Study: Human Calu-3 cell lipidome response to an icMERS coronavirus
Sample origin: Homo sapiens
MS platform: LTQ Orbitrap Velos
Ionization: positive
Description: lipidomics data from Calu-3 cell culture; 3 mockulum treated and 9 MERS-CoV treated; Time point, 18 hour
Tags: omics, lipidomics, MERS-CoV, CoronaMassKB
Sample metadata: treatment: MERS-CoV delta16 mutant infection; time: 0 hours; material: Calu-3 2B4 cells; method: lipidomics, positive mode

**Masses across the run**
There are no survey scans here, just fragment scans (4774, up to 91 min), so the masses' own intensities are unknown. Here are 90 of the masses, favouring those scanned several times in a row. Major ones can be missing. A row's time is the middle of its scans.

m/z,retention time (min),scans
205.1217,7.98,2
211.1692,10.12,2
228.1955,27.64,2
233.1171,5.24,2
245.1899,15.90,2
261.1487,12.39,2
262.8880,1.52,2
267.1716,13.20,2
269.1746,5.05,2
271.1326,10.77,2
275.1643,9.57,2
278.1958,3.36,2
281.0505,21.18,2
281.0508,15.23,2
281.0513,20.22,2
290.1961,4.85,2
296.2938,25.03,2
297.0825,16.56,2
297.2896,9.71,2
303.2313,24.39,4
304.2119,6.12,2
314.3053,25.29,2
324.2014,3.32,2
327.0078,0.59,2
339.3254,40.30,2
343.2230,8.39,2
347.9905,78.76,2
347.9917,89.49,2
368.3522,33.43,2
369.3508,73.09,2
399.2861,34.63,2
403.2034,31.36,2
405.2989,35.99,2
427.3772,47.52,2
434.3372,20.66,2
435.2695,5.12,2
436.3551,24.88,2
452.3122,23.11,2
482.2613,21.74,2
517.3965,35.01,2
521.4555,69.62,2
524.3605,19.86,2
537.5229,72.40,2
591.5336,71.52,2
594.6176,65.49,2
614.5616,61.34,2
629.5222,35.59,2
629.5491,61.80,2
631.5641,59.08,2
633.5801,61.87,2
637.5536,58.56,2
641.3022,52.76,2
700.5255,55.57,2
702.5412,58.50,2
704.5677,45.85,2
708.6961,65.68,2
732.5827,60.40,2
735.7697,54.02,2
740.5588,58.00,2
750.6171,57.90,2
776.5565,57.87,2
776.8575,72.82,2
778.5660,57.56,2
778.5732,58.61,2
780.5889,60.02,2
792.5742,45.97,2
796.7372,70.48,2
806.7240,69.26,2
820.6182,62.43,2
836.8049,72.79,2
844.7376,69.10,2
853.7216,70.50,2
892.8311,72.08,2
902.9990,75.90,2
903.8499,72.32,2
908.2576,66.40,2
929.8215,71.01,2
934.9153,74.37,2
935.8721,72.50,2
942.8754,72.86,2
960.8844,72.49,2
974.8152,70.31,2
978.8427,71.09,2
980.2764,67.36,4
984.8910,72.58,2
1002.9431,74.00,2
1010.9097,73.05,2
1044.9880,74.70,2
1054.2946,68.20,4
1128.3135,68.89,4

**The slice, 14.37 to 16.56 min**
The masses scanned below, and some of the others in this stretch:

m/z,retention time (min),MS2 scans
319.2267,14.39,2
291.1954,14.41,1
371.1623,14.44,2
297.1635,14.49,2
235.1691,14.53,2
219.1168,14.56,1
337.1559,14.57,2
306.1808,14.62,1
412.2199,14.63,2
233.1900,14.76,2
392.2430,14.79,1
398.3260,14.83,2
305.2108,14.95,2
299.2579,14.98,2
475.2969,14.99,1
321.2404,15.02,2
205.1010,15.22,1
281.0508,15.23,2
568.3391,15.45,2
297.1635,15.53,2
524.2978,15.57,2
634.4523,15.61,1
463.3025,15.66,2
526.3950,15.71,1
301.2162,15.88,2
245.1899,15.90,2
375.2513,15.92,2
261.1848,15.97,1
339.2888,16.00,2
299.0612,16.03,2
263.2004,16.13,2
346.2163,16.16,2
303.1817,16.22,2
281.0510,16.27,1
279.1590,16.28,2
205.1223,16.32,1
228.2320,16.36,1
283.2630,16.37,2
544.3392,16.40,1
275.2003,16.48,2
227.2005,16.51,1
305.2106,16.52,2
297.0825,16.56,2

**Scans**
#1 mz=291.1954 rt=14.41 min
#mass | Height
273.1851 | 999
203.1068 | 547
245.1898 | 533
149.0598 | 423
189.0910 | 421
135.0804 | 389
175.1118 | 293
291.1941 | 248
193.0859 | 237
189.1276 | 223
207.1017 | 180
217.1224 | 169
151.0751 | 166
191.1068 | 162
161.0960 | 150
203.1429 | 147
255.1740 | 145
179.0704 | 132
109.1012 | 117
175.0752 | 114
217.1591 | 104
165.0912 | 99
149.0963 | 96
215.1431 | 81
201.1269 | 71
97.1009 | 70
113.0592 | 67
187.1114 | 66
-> Composition C18H27O3+; not identified further. (p = 1.00)

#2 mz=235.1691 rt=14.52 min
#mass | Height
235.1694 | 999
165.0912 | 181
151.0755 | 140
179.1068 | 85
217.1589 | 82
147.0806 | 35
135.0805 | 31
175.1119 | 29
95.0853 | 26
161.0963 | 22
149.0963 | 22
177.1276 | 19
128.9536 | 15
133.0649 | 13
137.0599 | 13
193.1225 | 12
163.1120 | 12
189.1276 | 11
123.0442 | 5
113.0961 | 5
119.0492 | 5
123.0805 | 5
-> C15H23O2+; most likely C15H22O2 as [M+H]+. No structure assigned. (p = 0.98) Class: Organooxygen compounds.

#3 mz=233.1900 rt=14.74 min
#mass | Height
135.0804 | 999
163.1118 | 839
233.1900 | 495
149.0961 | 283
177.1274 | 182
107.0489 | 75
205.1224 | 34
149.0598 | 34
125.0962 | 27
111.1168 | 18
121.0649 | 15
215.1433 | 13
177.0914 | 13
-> Composition C16H25O+; not identified further. (p = 1.00)

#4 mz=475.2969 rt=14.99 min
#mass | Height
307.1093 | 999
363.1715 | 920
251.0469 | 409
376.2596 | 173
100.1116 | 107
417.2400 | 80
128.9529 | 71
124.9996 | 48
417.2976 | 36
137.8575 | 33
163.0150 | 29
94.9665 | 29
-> C28H44O4P+; most likely C28H43O4P as [M+H]+. No structure assigned. (p = 0.96). Class: Organic phosphoric acids and derivatives.
Structure candidates for C28H43O4P [M+H]+, most likely first:
0.34 bis(2,4-ditert-butylphenyl) hydrogen phosphate, CC(C)(C)c1ccc(OP(=O)(O)Oc2ccc(C(C)(C)C)cc2C(C)(C)C)c(C(C)(C)C)c1
0.66 something else

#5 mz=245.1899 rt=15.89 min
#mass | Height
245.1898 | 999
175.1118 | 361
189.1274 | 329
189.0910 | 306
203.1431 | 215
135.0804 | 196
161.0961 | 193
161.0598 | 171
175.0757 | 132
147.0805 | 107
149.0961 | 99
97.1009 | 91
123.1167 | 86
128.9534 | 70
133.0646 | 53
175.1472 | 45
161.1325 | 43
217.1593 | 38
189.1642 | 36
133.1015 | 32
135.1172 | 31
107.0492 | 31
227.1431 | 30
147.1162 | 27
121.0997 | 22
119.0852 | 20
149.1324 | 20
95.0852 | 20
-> Composition C17H25O+; not identified further. (p = 0.93)

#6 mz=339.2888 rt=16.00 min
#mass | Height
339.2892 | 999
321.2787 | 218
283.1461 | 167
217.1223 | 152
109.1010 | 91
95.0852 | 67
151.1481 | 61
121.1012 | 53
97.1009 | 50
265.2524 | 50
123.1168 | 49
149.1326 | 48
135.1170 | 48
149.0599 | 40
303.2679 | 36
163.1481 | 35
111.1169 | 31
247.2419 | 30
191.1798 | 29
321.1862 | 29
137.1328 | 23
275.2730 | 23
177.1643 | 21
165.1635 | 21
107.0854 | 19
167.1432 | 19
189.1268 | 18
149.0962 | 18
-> Composition C21H39O3+; not identified further. (p = 0.99)

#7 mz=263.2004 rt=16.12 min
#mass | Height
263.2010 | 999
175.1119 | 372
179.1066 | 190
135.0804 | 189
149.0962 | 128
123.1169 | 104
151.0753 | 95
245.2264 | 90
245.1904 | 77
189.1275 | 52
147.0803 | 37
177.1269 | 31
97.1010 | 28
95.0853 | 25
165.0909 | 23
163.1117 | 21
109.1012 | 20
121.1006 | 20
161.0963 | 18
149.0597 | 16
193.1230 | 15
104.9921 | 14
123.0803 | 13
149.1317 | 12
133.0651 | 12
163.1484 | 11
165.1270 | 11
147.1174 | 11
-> Composition C17H27O2+; not identified further. (p = 0.99)

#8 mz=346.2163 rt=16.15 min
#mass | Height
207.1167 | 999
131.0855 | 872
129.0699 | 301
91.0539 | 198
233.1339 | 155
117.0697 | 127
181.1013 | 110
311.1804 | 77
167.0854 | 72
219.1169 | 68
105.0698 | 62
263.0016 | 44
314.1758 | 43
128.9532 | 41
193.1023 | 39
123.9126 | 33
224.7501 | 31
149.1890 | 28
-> Tentative composition C24H28NO+. (p = 0.82)

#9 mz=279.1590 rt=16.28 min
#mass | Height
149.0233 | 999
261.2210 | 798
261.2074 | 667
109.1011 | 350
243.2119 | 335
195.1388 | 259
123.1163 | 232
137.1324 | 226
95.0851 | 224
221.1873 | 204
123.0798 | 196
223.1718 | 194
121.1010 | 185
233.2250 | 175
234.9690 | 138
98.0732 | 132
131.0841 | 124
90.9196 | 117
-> Composition C16H23O4+; not identified further. (p = 0.92) Class: Benzene and substituted derivatives.

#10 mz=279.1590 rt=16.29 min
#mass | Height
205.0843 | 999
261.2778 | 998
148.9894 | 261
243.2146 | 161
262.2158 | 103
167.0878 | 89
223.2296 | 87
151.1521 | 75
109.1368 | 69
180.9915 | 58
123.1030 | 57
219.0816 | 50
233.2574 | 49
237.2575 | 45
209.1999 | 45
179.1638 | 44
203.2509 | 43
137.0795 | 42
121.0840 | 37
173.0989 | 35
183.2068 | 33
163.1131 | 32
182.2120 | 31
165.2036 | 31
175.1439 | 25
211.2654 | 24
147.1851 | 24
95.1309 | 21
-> Composition C16H23O4+; not identified further. A better scan would help confirm this. Much of the strong signal is not assigned to this ion.

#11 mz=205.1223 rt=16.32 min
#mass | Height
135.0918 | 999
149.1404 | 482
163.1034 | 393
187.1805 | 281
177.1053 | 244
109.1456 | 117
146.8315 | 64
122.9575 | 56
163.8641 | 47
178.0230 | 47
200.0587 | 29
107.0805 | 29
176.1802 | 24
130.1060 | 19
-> Composition C13H17O2+; not identified further. A better scan would help confirm this. Much of the strong signal is not assigned to this ion.

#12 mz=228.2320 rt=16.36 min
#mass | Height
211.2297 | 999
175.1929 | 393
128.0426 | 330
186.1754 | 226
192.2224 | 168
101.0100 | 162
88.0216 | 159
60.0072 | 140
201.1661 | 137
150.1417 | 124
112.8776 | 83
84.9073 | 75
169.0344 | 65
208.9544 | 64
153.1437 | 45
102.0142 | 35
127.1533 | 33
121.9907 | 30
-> Tentative composition C14H30NO+.

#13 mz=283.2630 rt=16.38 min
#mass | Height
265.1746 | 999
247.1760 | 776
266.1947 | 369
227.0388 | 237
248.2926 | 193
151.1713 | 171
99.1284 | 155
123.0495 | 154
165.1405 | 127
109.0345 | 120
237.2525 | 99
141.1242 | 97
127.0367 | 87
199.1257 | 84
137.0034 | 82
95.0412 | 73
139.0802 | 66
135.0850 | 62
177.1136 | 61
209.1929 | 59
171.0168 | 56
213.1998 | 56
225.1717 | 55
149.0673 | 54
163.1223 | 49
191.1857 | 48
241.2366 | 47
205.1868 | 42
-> Tentative composition C18H35O2+. Much of the strong signal is not assigned to this ion.

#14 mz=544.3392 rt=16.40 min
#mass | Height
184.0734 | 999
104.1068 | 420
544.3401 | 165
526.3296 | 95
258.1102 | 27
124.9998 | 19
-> Level 3: LPC 20:4 | C28H50NO7P | [M+H]+.

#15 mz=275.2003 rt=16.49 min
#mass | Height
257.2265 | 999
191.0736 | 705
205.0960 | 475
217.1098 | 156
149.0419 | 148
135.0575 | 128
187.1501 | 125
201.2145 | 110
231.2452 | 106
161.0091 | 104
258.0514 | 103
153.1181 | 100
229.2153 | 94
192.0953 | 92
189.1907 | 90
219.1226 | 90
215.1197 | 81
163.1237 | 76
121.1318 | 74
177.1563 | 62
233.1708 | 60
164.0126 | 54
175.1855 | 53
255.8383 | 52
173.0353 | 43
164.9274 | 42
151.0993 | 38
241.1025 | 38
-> Composition C18H27O2+; not identified further. A better scan would help confirm this. Much of the strong signal is not assigned to this ion.

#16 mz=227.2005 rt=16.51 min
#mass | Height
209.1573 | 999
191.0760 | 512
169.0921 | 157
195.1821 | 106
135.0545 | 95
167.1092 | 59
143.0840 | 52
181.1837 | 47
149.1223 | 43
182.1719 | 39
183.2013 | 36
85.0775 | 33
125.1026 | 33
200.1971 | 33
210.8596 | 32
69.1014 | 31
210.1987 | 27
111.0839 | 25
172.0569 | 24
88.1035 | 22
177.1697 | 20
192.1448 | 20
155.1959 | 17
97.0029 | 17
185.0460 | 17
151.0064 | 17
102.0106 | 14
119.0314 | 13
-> Tentative composition C14H27O2+. This ion alone may not settle the call. Much of the strong signal is not assigned to this ion.

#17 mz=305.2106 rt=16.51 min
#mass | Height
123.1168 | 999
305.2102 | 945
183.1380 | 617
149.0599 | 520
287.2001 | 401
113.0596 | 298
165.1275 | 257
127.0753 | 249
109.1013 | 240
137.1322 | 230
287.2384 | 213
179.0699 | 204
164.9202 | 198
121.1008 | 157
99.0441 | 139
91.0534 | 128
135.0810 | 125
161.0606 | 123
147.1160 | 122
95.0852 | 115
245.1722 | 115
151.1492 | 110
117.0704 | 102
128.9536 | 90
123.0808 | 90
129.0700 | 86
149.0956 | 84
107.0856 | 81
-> Composition C19H29O3+; not identified further. (p = 0.98)

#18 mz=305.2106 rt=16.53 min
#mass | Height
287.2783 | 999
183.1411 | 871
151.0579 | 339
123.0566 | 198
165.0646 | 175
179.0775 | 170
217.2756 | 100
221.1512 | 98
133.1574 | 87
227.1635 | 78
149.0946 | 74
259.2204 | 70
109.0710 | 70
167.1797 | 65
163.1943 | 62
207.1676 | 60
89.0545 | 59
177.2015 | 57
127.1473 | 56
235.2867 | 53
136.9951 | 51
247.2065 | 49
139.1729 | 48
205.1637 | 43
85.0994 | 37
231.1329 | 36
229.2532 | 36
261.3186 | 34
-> Tentative composition C19H29O3+. Much of the strong signal is not assigned to this ion.

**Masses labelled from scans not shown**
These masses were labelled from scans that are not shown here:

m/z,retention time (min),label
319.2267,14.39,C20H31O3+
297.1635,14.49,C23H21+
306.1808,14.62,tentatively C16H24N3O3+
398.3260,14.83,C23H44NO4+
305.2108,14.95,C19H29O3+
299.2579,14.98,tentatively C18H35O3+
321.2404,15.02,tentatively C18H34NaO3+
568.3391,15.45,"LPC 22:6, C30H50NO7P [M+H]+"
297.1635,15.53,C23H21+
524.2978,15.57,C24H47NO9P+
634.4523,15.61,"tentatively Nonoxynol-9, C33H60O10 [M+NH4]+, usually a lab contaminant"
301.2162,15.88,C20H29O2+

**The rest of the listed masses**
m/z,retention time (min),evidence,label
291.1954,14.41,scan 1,C18H27O3+
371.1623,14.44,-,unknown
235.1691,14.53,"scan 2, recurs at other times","probably C15H22O2 [M+H]+ (perhaps background, or a peak's tail)"
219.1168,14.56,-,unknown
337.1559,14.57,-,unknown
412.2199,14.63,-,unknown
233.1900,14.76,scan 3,C16H25O+
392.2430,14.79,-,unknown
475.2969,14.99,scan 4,probably C28H43O4P [M+H]+
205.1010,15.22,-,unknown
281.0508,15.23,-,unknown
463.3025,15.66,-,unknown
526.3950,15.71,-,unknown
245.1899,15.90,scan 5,C17H25O+
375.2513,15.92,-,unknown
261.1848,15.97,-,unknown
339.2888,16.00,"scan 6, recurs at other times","C21H39O3+ (perhaps background, or a peak's tail)"
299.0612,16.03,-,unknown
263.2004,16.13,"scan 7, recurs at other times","C17H27O2+ (perhaps background, or a peak's tail)"
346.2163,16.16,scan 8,tentatively C24H28NO+
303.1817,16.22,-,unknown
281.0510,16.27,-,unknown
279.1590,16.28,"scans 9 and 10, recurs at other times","C16H23O4+ (perhaps background, or a peak's tail)"
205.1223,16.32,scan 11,probably C13H17O2+ (the spectrum may be mixed)
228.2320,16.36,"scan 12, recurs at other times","tentatively C14H30NO+ (perhaps background, or a peak's tail)"
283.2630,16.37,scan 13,tentatively C18H35O2+ (the spectrum may be mixed)
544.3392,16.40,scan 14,"LPC 20:4, C28H50NO7P [M+H]+"
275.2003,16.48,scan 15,probably C18H27O2+ (the spectrum may be mixed)
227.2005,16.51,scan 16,tentatively C14H27O2+ (the spectrum may be mixed)
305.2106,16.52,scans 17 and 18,C19H29O3+
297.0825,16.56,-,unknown